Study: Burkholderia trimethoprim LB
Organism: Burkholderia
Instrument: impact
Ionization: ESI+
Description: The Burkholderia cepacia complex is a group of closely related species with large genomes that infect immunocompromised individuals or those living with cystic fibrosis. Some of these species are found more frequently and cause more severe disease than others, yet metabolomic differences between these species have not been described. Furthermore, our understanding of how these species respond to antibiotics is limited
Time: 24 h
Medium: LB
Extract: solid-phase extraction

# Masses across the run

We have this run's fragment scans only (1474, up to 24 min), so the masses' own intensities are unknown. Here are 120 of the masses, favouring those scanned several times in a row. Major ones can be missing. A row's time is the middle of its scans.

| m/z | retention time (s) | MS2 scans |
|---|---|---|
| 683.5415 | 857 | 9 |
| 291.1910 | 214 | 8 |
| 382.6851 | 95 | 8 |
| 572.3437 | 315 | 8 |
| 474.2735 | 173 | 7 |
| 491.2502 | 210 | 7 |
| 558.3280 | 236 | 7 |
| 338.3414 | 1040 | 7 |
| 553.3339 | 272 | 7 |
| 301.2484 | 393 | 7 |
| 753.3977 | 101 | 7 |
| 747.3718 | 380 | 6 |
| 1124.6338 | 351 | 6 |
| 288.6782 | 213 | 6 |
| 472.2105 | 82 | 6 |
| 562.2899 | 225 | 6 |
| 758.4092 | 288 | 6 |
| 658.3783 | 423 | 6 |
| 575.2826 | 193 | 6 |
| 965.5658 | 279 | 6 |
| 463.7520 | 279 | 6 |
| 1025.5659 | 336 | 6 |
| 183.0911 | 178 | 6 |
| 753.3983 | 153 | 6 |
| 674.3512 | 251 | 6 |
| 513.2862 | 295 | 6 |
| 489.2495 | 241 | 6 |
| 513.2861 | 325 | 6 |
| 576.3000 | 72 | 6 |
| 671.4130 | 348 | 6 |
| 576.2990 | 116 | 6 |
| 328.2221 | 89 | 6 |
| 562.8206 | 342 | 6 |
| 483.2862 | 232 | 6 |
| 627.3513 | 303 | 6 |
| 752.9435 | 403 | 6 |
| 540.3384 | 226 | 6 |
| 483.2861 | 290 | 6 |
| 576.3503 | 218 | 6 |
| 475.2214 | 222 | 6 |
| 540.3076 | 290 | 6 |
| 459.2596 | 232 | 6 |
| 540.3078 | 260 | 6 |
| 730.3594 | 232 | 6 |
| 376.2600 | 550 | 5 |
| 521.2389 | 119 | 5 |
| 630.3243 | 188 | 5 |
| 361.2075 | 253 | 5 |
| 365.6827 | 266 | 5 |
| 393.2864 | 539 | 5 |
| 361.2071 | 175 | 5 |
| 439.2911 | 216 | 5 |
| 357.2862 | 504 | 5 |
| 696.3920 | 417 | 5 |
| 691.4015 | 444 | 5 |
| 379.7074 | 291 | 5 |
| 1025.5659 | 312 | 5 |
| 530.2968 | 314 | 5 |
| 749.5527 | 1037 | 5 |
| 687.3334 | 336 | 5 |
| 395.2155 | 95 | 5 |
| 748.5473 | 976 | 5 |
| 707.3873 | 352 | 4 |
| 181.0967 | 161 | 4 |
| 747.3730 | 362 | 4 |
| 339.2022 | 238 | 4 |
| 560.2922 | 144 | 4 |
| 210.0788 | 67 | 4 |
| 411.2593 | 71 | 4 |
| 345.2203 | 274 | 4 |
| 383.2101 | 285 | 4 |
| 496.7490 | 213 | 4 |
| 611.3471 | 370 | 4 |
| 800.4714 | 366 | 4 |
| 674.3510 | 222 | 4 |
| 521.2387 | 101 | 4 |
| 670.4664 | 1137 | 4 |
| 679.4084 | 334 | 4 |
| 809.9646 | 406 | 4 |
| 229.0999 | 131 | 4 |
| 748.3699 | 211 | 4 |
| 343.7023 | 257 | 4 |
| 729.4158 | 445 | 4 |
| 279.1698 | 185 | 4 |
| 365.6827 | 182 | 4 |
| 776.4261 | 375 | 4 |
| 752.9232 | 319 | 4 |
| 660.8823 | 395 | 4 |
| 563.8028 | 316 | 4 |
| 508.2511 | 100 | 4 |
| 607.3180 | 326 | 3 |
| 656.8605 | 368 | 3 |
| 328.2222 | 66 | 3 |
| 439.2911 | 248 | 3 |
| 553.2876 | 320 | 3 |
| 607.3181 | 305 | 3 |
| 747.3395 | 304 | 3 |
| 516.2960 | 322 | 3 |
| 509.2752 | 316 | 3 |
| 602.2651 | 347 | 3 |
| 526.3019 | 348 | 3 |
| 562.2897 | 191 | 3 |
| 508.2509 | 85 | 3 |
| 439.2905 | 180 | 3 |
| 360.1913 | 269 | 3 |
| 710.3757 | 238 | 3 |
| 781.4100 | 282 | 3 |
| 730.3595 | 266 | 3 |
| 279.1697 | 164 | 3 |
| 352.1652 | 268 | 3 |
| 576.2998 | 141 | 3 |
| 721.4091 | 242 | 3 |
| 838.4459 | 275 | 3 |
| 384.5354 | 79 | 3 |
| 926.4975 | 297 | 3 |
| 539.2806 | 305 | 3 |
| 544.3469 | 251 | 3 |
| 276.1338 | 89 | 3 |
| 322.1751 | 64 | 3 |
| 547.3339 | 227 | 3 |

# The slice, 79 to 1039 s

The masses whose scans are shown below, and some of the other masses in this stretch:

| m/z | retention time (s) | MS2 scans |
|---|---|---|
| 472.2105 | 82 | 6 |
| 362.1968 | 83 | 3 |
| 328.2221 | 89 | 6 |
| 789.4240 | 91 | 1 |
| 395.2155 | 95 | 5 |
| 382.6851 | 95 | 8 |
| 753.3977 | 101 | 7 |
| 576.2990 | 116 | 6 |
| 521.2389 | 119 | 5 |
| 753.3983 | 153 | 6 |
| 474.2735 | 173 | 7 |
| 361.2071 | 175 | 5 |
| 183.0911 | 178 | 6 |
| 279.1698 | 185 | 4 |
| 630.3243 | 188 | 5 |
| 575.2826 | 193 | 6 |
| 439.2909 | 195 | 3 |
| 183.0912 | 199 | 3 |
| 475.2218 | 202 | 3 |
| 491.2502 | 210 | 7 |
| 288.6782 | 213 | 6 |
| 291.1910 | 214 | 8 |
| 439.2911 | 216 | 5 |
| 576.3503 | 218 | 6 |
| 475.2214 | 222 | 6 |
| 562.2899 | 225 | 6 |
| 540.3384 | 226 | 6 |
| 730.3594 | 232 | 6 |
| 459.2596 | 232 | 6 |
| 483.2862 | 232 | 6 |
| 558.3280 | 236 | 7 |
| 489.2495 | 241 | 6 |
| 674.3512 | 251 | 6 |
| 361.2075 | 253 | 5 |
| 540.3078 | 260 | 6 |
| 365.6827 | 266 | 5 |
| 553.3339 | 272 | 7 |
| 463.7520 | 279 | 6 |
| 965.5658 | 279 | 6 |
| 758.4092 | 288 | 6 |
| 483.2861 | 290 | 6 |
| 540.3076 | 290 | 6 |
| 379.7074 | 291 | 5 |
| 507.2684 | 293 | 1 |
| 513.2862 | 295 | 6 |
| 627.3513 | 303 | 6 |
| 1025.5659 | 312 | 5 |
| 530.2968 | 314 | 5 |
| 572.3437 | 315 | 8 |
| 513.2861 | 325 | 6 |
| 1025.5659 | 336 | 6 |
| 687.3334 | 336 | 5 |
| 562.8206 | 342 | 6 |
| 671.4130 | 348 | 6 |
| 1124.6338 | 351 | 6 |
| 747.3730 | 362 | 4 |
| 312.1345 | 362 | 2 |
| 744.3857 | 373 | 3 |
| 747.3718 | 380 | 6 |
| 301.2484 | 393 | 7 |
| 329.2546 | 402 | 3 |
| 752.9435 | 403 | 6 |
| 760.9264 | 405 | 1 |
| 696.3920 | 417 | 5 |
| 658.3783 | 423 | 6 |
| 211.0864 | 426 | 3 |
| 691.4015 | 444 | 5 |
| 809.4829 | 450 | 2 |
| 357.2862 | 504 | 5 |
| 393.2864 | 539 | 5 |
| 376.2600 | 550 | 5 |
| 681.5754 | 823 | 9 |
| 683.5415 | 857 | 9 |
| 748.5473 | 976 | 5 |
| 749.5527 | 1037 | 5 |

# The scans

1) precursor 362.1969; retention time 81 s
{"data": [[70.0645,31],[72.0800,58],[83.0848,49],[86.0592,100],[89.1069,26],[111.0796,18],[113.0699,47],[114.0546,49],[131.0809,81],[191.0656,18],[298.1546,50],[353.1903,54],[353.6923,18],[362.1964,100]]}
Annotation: By mass alone: 131.0809 C5H11N2O2+, 114.0546 C5H8NO2+, 113.0699 C5H9N2O+, 89.1069 C4H13N2+, 86.0592 C4H8NO+, 83.0848 C6H11+, 72.0800 C4H10N+, 70.0645 C4H8N+. No confident formula. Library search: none.

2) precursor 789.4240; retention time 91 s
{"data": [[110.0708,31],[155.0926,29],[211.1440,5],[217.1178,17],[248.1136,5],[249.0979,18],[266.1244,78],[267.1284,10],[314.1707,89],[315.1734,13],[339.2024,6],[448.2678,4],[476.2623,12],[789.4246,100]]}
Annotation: Tentative composition C36H57N10O10+.
Peaks: 789.4246 C36H57N10O10+ (precursor); 266.1244 C11H16N5O3+; 249.0979 C11H13N4O3+; 211.1440 C11H19N2O2+; 155.0926 C6H11N4O+; 110.0708 C5H8N3+
Ranked candidates for C36H56N10O10 [M+H]+: CC(C)CC(NC(=O)C1CCCN1C(=O)C(CCC(N)=O)NC(=O)C(N)Cc1cnc[nH]1)C(=O)N1CCCC1C(=O)N1CCCC1C(=O)NC(C(=O)O)C(C)O (in silico), p=0.08; CCC(C)C(NC(=O)C1CCCN1C(=O)C(CCC(N)=O)NC(=O)C(N)Cc1cnc[nH]1)C(=O)N1CCCC1C(=O)N1CCCC1C(=O)NC(C(=O)O)C(C)O (in silico), p=0.03; none of these, p=0.89

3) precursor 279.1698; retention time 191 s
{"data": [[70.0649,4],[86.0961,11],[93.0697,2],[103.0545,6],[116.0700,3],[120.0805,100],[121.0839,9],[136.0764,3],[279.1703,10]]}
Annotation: [M+H]+ of C15H22N2O3; a weak lead is H-Phe-Leu-OH, CC(C)CC(NC(=O)C(N)Cc1ccccc1)C(=O)O or something close to it. Likely class: Carboxylic acids and derivatives.
Peaks: 279.1703 C15H23N2O3+ (precursor); 103.0545 C8H7+ loss of C7H16N2O3; 86.0961 C5H12N+ loss of C10H11NO3

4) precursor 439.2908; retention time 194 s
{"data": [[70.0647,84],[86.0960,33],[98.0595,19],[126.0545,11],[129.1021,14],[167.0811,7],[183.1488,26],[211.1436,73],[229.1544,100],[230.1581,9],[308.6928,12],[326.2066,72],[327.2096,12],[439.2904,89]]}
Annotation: Likely formula C22H38N4O5 ([M+H]+, ion C22H39N4O5+). Likely class: Polypeptides.
Peaks: 439.2904 C22H39N4O5+ (precursor); 326.2066 C16H28N3O4+ loss of C6H11NO; 229.1544 C11H21N2O3+; 211.1436 C11H19N2O2+; 183.1488 C10H19N2O+; 167.0811 C8H11N2O2+; 129.1021 C6H13N2O+; 126.0545 C6H8NO2+; 98.0595 C5H8NO+; 86.0960 C5H12N+; 70.0647 C4H8N+
Ranked candidates for C22H38N4O5 [M+H]+: CC(C)CC(N)C(=O)N1CCCC1C(=O)N1CCCC1C(=O)NC(CC(C)C)C(=O)O, p=0.04; CCC(C)C(NC(=O)C1CCCN1C(=O)C1CCCN1C(=O)C(N)CC(C)C)C(=O)O (in silico), p=0.04; CCC(C)C(N)C(=O)N1CCCC1C(=O)N1CCCC1C(=O)NC(C(=O)O)C(C)CC (in silico), p=0.03; CCC(C)C(N)C(=O)N1CCCC1C(=O)N1CCCC1C(=O)NC(CC(C)C)C(=O)O (in silico), p=0.03; none of these, p=0.86

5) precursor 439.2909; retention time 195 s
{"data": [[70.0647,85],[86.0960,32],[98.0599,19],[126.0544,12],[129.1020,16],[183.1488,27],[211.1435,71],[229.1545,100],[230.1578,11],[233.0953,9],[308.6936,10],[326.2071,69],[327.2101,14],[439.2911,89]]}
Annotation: Likely formula C22H38N4O5 ([M+H]+, ion C22H39N4O5+). Likely class: Polypeptides.
Peaks: 439.2911 C22H39N4O5+ (precursor); 326.2071 C16H28N3O4+ loss of C6H11NO; 233.0953 C17H13O+; 229.1545 C11H21N2O3+; 211.1435 C11H19N2O2+; 183.1488 C10H19N2O+; 129.1020 C6H13N2O+; 126.0544 C6H8NO2+; 98.0599 C5H8NO+; 86.0960 C5H12N+; 70.0647 C4H8N+
Ranked candidates for C22H38N4O5 [M+H]+: CC(C)CC(N)C(=O)N1CCCC1C(=O)N1CCCC1C(=O)NC(CC(C)C)C(=O)O, p=0.04; CCC(C)C(NC(=O)C1CCCN1C(=O)C1CCCN1C(=O)C(N)CC(C)C)C(=O)O (in silico), p=0.04; CCC(C)C(N)C(=O)N1CCCC1C(=O)N1CCCC1C(=O)NC(C(=O)O)C(C)CC (in silico), p=0.03; CCC(C)C(N)C(=O)N1CCCC1C(=O)N1CCCC1C(=O)NC(CC(C)C)C(=O)O (in silico), p=0.03; none of these, p=0.86

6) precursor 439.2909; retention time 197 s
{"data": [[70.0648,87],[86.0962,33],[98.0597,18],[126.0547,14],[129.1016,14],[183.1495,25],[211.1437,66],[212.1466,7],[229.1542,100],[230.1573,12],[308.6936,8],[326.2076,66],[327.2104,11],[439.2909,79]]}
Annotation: Likely formula C22H38N4O5 ([M+H]+, ion C22H39N4O5+). Likely class: Polypeptides.
Peaks: 439.2909 C22H39N4O5+ (precursor); 326.2076 C16H28N3O4+ loss of C6H11NO; 229.1542 C11H21N2O3+; 211.1437 C11H19N2O2+; 183.1495 C10H19N2O+; 129.1016 C6H13N2O+; 126.0547 C6H8NO2+; 98.0597 C5H8NO+; 86.0962 C5H12N+; 70.0648 C4H8N+
Ranked candidates for C22H38N4O5 [M+H]+: CC(C)CC(N)C(=O)N1CCCC1C(=O)N1CCCC1C(=O)NC(CC(C)C)C(=O)O, p=0.04; CCC(C)C(NC(=O)C1CCCN1C(=O)C1CCCN1C(=O)C(N)CC(C)C)C(=O)O (in silico), p=0.04; CCC(C)C(N)C(=O)N1CCCC1C(=O)N1CCCC1C(=O)NC(C(=O)O)C(C)CC (in silico), p=0.03; CCC(C)C(N)C(=O)N1CCCC1C(=O)N1CCCC1C(=O)NC(CC(C)C)C(=O)O (in silico), p=0.03; none of these, p=0.86

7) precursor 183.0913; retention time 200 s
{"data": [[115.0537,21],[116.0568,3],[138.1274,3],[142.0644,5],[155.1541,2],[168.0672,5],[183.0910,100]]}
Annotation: Harman, Cc1nccc2c1[nH]c1ccccc12; C12H10N2, [M+H]+. No standard was run. Likely class: Harmala alkaloids.
Peaks: 183.0910 C12H11N2+ (precursor); 168.0672 C11H8N2+•; 142.0644 C10H8N+ loss of C2H3N; 115.0537 C9H7+ loss of C3H4N2
Ranked candidates for C12H10N2 [M+H]+: Harman, Cc1nccc2c1[nH]c1ccccc12, p=0.91; none of these, p=0.09

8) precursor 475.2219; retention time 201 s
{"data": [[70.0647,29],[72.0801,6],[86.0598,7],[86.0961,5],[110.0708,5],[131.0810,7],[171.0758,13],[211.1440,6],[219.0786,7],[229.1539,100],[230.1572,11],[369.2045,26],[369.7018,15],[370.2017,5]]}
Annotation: Likely formula C20H34N4O7S ([M+H]+, ion C20H35N4O7S+).
Peaks: 229.1539 C11H21N2O3+; 219.0786 C8H15N2O3S+; 211.1440 C11H19N2O2+; 171.0758 C7H11N2O3+; 131.0810 C5H11N2O2+; 110.0708 C5H8N3+; 86.0961 C5H12N+; 86.0598 C4H8NO+; 72.0801 C4H10N+; 70.0647 C4H8N+

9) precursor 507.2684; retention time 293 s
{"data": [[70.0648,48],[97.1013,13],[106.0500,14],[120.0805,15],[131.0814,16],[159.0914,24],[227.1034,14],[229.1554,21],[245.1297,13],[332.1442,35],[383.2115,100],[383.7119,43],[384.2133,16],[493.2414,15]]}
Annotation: By mass alone: 159.0914 C10H11N2+, 106.0500 C3H8NO3+, 97.1013 C7H13+, 70.0648 C4H8N+. No confident formula. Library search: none.

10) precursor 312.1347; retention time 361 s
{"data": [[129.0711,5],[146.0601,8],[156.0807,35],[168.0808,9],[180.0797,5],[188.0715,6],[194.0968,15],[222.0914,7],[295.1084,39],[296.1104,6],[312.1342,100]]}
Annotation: The ion is C17H18N3O3+.
Peaks: 312.1342 C17H18N3O3+ (precursor); 295.1084 C17H15N2O3+ loss of NH3; 222.0914 C15H12NO+ loss of C2H6N2O2; 194.0968 C14H12N+ loss of C3H6N2O3; 180.0797 C13H10N+ loss of C4H8N2O3; 168.0808 C12H10N+ loss of C5H8N2O3; 156.0807 C11H10N+ loss of C6H8N2O3; 146.0601 C9H8NO+ loss of C8H10N2O2

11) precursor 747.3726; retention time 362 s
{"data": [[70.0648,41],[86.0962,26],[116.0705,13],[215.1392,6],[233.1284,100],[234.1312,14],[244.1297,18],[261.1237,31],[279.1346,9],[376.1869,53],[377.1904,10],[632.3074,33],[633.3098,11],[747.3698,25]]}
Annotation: Likely formula C39H50N6O9 ([M+H]+, ion C39H51N6O9+).
Peaks: 747.3698 C39H51N6O9+ (precursor); 632.3074 C34H42N5O7+ loss of C5H9NO2; 376.1869 C19H26N3O5+; 261.1237 C14H17N2O3+; 233.1284 C13H17N2O2+; 215.1392 C10H19N2O3+; 116.0705 C5H10NO2+; 86.0962 C5H12N+; 70.0648 C4H8N+
Ranked candidates for C39H50N6O9 [M+H]+: CC(C)CC(NC(=O)C(Cc1ccccc1)NC(=O)C1CCC(=O)N1)C(=O)N1CCCC1C(=O)NC(Cc1ccc(O)cc1)C(=O)N1CCCC1C(=O)O (in silico), p=0.16; none of these, p=0.84

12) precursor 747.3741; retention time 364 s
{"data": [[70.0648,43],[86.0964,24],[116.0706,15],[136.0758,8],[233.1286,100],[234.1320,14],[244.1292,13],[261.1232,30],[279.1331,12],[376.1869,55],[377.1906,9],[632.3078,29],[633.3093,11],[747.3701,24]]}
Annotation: Likely formula C39H50N6O9 ([M+H]+, ion C39H51N6O9+).
Peaks: 747.3701 C39H51N6O9+ (precursor); 632.3078 C34H42N5O7+ loss of C5H9NO2; 376.1869 C19H26N3O5+; 261.1232 C14H17N2O3+; 244.1292 C10H18N3O4+; 233.1286 C13H17N2O2+; 136.0758 C8H10NO+; 116.0706 C5H10NO2+; 86.0964 C5H12N+; 70.0648 C4H8N+
Ranked candidates for C39H50N6O9 [M+H]+: CC(C)CC(NC(=O)C(Cc1ccccc1)NC(=O)C1CCC(=O)N1)C(=O)N1CCCC1C(=O)NC(Cc1ccc(O)cc1)C(=O)N1CCCC1C(=O)O (in silico), p=0.16; none of these, p=0.84

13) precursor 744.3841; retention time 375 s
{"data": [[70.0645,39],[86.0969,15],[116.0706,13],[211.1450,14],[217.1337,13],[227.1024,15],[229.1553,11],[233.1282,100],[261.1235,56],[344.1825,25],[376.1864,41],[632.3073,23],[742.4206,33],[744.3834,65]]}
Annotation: Best formula C41H48F3N7O3 as [M+H]+; not identified further.
Peaks: 744.3834 C41H49F3N7O3+ (precursor); 261.1235 C14H17N2O3+; 211.1450 C8H20FN2O3+; 116.0706 C5H10NO2+; 86.0969 C5H12N+; 70.0645 C4H8N+

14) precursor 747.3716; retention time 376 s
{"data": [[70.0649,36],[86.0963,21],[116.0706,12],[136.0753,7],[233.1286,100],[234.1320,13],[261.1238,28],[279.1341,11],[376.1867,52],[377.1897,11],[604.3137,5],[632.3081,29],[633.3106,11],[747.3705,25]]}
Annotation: Likely formula C39H50N6O9 ([M+H]+, ion C39H51N6O9+). Likely class: Polypeptides.
Peaks: 747.3705 C39H51N6O9+ (precursor); 632.3081 C34H42N5O7+ loss of C5H9NO2; 376.1867 C19H26N3O5+; 261.1238 C14H17N2O3+; 233.1286 C13H17N2O2+; 136.0753 C8H10NO+; 116.0706 C5H10NO2+; 86.0963 C5H12N+; 70.0649 C4H8N+
Ranked candidates for C39H50N6O9 [M+H]+: CC(C)CC(NC(=O)C(Cc1ccccc1)NC(=O)C1CCC(=O)N1)C(=O)N1CCCC1C(=O)NC(Cc1ccc(O)cc1)C(=O)N1CCCC1C(=O)O (in silico), p=0.16; none of these, p=0.84

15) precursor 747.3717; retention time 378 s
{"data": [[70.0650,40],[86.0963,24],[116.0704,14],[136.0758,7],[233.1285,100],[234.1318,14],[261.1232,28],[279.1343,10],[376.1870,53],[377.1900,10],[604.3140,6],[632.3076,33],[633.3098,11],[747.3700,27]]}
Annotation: Likely formula C39H50N6O9 ([M+H]+, ion C39H51N6O9+). Likely class: Polypeptides.
Peaks: 747.3700 C39H51N6O9+ (precursor); 632.3076 C34H42N5O7+ loss of C5H9NO2; 261.1232 C14H17N2O3+; 233.1285 C13H17N2O2+; 136.0758 C8H10NO+; 116.0704 C5H10NO2+; 86.0963 C5H12N+; 70.0650 C4H8N+
Ranked candidates for C39H50N6O9 [M+H]+: CC(C)CC(NC(=O)C(Cc1ccccc1)NC(=O)C1CCC(=O)N1)C(=O)N1CCCC1C(=O)NC(Cc1ccc(O)cc1)C(=O)N1CCCC1C(=O)O (in silico), p=0.16; none of these, p=0.84

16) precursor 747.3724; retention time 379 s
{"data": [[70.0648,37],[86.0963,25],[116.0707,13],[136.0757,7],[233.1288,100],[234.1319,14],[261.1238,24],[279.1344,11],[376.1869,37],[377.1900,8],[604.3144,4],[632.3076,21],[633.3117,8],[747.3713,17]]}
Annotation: Likely formula C39H50N6O9 ([M+H]+, ion C39H51N6O9+).
Peaks: 747.3713 C39H51N6O9+ (precursor); 632.3076 C34H42N5O7+ loss of C5H9NO2; 376.1869 C19H26N3O5+; 261.1238 C14H17N2O3+; 233.1288 C13H17N2O2+; 136.0757 C8H10NO+; 116.0707 C5H10NO2+; 86.0963 C5H12N+; 70.0648 C4H8N+
Ranked candidates for C39H50N6O9 [M+H]+: CC(C)CC(NC(=O)C(Cc1ccccc1)NC(=O)C1CCC(=O)N1)C(=O)N1CCCC1C(=O)NC(Cc1ccc(O)cc1)C(=O)N1CCCC1C(=O)O (in silico), p=0.16; none of these, p=0.84

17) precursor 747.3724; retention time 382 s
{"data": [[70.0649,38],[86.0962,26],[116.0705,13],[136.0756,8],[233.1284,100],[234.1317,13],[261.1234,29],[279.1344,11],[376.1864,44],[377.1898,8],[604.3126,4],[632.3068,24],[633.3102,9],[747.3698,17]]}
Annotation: Likely formula C39H50N6O9 ([M+H]+, ion C39H51N6O9+). Likely class: Polypeptides.
Peaks: 747.3698 C39H51N6O9+ (precursor); 632.3068 C34H42N5O7+ loss of C5H9NO2; 376.1864 C19H26N3O5+; 261.1234 C14H17N2O3+; 233.1284 C13H17N2O2+; 136.0756 C8H10NO+; 116.0705 C5H10NO2+; 86.0962 C5H12N+; 70.0649 C4H8N+
Ranked candidates for C39H50N6O9 [M+H]+: CC(C)CC(NC(=O)C(Cc1ccccc1)NC(=O)C1CCC(=O)N1)C(=O)N1CCCC1C(=O)NC(Cc1ccc(O)cc1)C(=O)N1CCCC1C(=O)O (in silico), p=0.16; none of these, p=0.84

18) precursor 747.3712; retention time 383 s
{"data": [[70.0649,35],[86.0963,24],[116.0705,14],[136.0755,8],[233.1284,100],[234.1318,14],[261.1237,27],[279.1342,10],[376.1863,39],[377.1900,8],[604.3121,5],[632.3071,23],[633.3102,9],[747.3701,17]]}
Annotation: Likely formula C39H50N6O9 ([M+H]+, ion C39H51N6O9+). Likely class: Polypeptides.
Peaks: 747.3701 C39H51N6O9+ (precursor); 632.3071 C34H42N5O7+ loss of C5H9NO2; 376.1863 C19H26N3O5+; 261.1237 C14H17N2O3+; 233.1284 C13H17N2O2+; 136.0755 C8H10NO+; 116.0705 C5H10NO2+; 86.0963 C5H12N+; 70.0649 C4H8N+
Ranked candidates for C39H50N6O9 [M+H]+: CC(C)CC(NC(=O)C(Cc1ccccc1)NC(=O)C1CCC(=O)N1)C(=O)N1CCCC1C(=O)NC(Cc1ccc(O)cc1)C(=O)N1CCCC1C(=O)O (in silico), p=0.16; none of these, p=0.84

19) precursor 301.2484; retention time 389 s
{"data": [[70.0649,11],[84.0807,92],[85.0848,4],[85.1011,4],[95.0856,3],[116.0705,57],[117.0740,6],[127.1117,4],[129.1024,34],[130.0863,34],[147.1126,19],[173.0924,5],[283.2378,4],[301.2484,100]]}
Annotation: The ion is C16H33N2O3+.
Peaks: 301.2484 C16H33N2O3+ (precursor); 283.2378 C16H31N2O2+ loss of H2O; 173.0924 C7H13N2O3+ loss of C9H20; 147.1126 C6H15N2O2+ loss of C10H18O; 130.0863 C6H12NO2+ loss of C10H21NO; 129.1024 C6H13N2O+ loss of C10H20O2; 116.0705 C5H10NO2+ loss of C11H23NO; 84.0807 C5H10N+; 70.0649 C4H8N+

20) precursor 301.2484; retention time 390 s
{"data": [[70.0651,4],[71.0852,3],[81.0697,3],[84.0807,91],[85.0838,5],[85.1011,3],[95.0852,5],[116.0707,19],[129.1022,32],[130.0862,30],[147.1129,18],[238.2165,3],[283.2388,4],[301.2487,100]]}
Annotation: The ion is C16H33N2O3+. Likely class: Carboxylic acids and derivatives.
Peaks: 301.2487 C16H33N2O3+ (precursor); 283.2388 C16H31N2O2+ loss of H2O; 147.1129 C6H15N2O2+ loss of C10H18O; 130.0862 C6H12NO2+ loss of C10H21NO; 129.1022 C6H13N2O+ loss of C10H20O2; 116.0707 C5H10NO2+ loss of C11H23NO; 95.0852 C7H11+; 84.0807 C5H10N+; 70.0651 C4H8N+

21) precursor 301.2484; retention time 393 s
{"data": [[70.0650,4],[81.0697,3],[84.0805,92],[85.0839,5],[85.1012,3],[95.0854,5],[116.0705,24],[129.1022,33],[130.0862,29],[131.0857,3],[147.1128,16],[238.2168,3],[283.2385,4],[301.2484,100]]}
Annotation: The ion is C16H33N2O3+. Likely class: Carboxylic acids and derivatives.
Peaks: 301.2484 C16H33N2O3+ (precursor); 283.2385 C16H31N2O2+ loss of H2O; 147.1128 C6H15N2O2+ loss of C10H18O; 130.0862 C6H12NO2+ loss of C10H21NO; 129.1022 C6H13N2O+ loss of C10H20O2; 116.0705 C5H10NO2+ loss of C11H23NO; 95.0854 C7H11+; 84.0805 C5H10N+; 70.0650 C4H8N+

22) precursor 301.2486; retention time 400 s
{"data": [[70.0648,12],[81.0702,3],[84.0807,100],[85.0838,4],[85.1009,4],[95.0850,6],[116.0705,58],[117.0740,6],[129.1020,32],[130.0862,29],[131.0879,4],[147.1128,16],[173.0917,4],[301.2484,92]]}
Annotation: Formula C16H32N2O3, ion [M+H]+. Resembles Lys-C10:0 (CCCCCCCCCC(=O)NC(CCCCN)C(=O)O) but not peak for peak; possibly an isomer. Alternative with the same formula: C10:0 N-Acyl Lysine (CCCCCCCCCC(=O)NCCCCC(N)C(=O)O).
Peaks: 301.2484 C16H33N2O3+ (precursor); 147.1128 C6H15N2O2+ loss of C10H18O; 130.0862 C6H12NO2+ loss of C10H21NO; 129.1020 C6H13N2O+ loss of C10H20O2; 95.0850 C7H11+; 85.1009 C6H13+; 84.0807 C5H10N+; 81.0702 C6H9+

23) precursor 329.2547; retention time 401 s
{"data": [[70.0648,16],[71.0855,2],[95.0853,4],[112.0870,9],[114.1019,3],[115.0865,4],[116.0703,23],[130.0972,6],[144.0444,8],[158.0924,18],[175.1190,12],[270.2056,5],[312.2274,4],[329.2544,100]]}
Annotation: C16H32N4O3, seen as [M+H]+. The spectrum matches C10:0 N-Acyl Arginine, CCCCCCCCCC(=O)NC(CCCN=C(N)N)C(=O)O (MSI level 2).
Peaks: 329.2544 C16H33N4O3+ (precursor); 312.2274 C16H30N3O3+ loss of NH3; 270.2056 C15H28NO3+ from *CCCC(NC(=O)CCCCCCCCC)C(=O)O; 175.1190 C6H15N4O2+ from *NC(CCCN=C(N)N)C(=O)O; 158.0924 C6H12N3O2+ from *C(CCCN=C(N)N)C(=O)O; 130.0972 C5H12N3O+ loss of C11H21NO2; 116.0703 C5H10NO2+; 115.0865 C5H11N2O+; 114.1019 C5H12N3+; 112.0870 C5H10N3+; 95.0853 C7H11+; 71.0855 C5H11+ from *CCCCC; 70.0648 C4H8N+

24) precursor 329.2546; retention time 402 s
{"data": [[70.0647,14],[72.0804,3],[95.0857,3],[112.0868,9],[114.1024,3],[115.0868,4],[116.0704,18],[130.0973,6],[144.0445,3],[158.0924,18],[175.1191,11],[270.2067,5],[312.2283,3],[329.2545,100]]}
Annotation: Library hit: C10:0 N-Acyl Arginine; C16H32N4O3; [M+H]+; CCCCCCCCCC(=O)NC(CCCN=C(N)N)C(=O)O.
Peaks: 329.2545 C16H33N4O3+ (precursor); 312.2283 C16H30N3O3+ loss of NH3; 270.2067 C15H28NO3+ from *CCCC(NC(=O)CCCCCCCCC)C(=O)O; 175.1191 C6H15N4O2+ from *NC(CCCN=C(N)N)C(=O)O; 158.0924 C6H12N3O2+ from *C(CCCN=C(N)N)C(=O)O; 130.0973 C5H12N3O+ loss of C11H21NO2; 116.0704 C5H10NO2+; 115.0868 C5H11N2O+; 114.1024 C5H12N3+; 112.0868 C5H10N3+; 95.0857 C7H11+; 72.0804 C4H10N+; 70.0647 C4H8N+

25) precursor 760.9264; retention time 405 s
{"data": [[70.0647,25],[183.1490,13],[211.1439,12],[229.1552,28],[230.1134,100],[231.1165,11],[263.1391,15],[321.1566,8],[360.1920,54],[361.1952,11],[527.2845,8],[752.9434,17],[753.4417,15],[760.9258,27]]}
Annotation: By mass alone: 70.0647 C4H8N+. No confident formula. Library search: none.

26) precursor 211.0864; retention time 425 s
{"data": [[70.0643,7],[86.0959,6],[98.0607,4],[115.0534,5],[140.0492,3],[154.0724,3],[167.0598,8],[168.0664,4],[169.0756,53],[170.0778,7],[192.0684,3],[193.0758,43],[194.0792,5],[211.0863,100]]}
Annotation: 1-acetyl beta carboline, CC(=O)c1nccc2c1[nH]c1ccccc12; C13H10N2O, [M+H]+. No standard was run. Likely class: Harmala alkaloids.
Peaks: 211.0863 C13H11N2O+ (precursor); 193.0758 C13H9N2+ loss of H2O; 169.0756 C11H9N2+ loss of C2H2O; 167.0598 C11H7N2+ loss of C2H4O; 140.0492 C10H6N+ loss of C3H5NO; 115.0534 C9H7+ loss of C4H4N2O
Ranked candidates for C13H10N2O [M+H]+: 1-acetyl beta carboline, CC(=O)c1nccc2c1[nH]c1ccccc12, p=0.94; none of these, p=0.06

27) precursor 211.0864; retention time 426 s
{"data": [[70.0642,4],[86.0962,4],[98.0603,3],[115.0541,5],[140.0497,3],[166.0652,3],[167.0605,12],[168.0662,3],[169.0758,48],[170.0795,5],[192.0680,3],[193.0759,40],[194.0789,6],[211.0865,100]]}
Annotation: Level 3: C13H10N2O | [M+H]+ | 1-acetyl beta carboline or isomer | CC(=O)c1nccc2c1[nH]c1ccccc12.
Peaks: 211.0865 C13H11N2O+ (precursor); 193.0759 C13H9N2+ loss of H2O; 169.0758 C11H9N2+ loss of C2H2O; 167.0605 C11H7N2+ loss of C2H4O; 166.0652 C12H8N+ loss of CH3NO

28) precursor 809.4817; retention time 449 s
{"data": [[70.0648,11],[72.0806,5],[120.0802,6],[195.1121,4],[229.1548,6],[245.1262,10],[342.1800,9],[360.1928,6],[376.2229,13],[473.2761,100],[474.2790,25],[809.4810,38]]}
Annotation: By mass alone: 70.0648 C4H8N+. No confident formula. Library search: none.

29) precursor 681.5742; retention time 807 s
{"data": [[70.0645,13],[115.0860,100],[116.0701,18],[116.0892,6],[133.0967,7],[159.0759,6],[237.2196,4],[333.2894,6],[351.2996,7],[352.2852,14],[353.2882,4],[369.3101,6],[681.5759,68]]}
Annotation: [M+H]+ of C40H76N2O6; a weak lead is CCCCCCCCCCCCCC(CC(=O)NC(CCCN)C(=O)O)OC(=O)CC(O)CCCCCCCC1CC1CCCCCC or something close to it. Likely class: Carboxylic acids and derivatives.
Peaks: 681.5759 C40H77N2O6+ (precursor); 369.3101 C21H41N2O3+; 352.2852 C21H38NO3+; 351.2996 C21H39N2O2+; 333.2894 C21H37N2O+; 159.0759 C6H11N2O3+; 133.0967 C5H13N2O2+; 116.0701 C5H10NO2+; 115.0860 C5H11N2O+; 70.0645 C4H8N+

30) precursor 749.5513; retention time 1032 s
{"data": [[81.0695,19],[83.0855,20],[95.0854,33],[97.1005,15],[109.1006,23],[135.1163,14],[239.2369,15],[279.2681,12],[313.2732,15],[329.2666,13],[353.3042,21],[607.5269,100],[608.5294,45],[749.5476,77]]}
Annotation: By mass alone: 135.1163 C10H15+, 109.1006 C8H13+, 97.1005 C7H13+, 95.0854 C7H11+, 83.0855 C6H11+, 81.0695 C6H9+. Tentative formulas, best first: C44H78O7P+ 0.09. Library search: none.

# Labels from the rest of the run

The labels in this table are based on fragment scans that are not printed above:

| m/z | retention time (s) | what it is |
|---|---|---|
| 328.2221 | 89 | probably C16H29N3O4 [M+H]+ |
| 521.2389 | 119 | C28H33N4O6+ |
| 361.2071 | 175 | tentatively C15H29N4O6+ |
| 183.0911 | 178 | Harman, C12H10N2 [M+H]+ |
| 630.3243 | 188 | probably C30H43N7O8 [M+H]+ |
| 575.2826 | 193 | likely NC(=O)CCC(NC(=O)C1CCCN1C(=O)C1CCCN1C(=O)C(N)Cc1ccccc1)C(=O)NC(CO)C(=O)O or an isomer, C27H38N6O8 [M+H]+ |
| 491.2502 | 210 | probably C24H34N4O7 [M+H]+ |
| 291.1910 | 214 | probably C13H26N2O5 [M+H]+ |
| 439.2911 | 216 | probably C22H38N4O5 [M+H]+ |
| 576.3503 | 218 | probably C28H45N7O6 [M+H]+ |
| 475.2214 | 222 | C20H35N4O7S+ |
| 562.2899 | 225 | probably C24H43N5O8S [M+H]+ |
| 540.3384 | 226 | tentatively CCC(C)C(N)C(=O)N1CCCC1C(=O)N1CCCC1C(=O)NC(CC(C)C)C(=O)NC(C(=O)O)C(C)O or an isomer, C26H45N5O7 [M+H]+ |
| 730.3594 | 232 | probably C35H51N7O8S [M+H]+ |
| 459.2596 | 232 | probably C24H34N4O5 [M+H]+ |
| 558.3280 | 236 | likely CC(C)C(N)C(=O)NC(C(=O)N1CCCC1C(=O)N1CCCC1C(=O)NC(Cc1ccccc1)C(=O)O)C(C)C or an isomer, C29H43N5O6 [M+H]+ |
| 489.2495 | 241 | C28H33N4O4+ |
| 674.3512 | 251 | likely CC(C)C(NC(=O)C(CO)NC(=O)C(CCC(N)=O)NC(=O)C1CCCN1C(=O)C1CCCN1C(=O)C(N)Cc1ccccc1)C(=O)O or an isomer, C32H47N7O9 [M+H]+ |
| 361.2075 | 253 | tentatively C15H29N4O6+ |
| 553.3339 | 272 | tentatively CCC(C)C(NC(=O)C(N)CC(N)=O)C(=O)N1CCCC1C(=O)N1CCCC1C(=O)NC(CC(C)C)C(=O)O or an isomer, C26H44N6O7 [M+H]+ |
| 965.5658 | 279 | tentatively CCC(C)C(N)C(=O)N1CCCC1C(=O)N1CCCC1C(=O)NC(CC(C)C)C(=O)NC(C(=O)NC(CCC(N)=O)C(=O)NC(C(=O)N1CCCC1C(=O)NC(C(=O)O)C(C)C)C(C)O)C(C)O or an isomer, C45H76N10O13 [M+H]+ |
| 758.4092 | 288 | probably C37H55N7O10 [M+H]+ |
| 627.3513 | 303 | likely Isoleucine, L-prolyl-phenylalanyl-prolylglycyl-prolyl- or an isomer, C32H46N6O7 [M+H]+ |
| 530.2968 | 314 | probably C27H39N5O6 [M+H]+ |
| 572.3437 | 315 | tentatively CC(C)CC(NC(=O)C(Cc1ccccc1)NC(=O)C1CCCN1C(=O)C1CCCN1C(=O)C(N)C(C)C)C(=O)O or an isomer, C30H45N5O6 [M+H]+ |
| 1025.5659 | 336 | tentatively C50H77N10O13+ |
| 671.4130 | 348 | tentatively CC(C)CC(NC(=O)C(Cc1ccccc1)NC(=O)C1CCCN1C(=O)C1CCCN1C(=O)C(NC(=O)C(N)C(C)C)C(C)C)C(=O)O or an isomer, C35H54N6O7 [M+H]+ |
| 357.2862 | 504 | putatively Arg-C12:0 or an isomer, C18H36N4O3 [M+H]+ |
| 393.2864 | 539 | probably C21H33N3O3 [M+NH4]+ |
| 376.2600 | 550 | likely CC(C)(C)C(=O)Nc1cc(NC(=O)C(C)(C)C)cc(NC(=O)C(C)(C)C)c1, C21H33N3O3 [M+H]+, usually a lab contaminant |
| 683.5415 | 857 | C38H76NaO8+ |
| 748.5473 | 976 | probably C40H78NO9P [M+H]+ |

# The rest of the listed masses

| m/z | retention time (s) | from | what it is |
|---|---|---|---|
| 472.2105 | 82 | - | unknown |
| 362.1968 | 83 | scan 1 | unknown |
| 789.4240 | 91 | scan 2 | tentatively C36H57N10O10+ |
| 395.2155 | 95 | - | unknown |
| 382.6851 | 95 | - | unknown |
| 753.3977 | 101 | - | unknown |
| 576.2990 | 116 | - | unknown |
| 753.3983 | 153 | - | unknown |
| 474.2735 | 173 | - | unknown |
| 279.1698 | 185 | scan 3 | tentatively H-Phe-Leu-OH or an isomer, C15H22N2O3 [M+H]+ |
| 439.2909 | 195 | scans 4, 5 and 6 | probably C22H38N4O5 [M+H]+ |
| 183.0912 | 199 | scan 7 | Harman, C12H10N2 [M+H]+ |
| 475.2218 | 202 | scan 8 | probably C20H34N4O7S [M+H]+ |
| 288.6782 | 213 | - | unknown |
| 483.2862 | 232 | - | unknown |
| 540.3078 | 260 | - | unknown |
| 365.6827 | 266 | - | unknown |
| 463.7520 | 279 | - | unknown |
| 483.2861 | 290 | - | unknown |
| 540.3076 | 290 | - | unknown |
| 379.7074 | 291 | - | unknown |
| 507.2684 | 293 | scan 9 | unknown |
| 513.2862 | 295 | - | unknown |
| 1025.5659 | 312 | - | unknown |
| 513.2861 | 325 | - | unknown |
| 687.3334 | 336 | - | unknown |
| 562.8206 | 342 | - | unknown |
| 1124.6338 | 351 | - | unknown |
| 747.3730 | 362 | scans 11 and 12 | probably C39H50N6O9 [M+H]+ |
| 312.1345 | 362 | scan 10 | C17H18N3O3+ |
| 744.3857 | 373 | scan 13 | probably C41H48F3N7O3 [M+H]+ |
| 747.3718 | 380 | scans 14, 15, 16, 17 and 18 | probably C39H50N6O9 [M+H]+ |
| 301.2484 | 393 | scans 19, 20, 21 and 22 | tentatively Lys-C10:0 or an isomer, C16H32N2O3 [M+H]+ |
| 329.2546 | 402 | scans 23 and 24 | putatively C10:0 N-Acyl Arginine, C16H32N4O3 [M+H]+ |
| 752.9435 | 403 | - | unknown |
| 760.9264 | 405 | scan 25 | unknown |
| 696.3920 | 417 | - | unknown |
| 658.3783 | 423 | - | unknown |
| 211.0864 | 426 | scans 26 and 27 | 1-acetyl beta carboline, C13H10N2O [M+H]+ |
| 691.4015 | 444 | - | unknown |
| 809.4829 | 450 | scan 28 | unknown |
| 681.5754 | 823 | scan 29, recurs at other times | tentatively CCCCCCCCCCCCCC(CC(=O)NC(CCCN)C(=O)O)OC(=O)CC(O)CCCCCCCC1CC1CCCCCC or an isomer, C40H76N2O6 [M+H]+ (perhaps background, or a peak's tail) |
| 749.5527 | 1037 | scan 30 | unknown |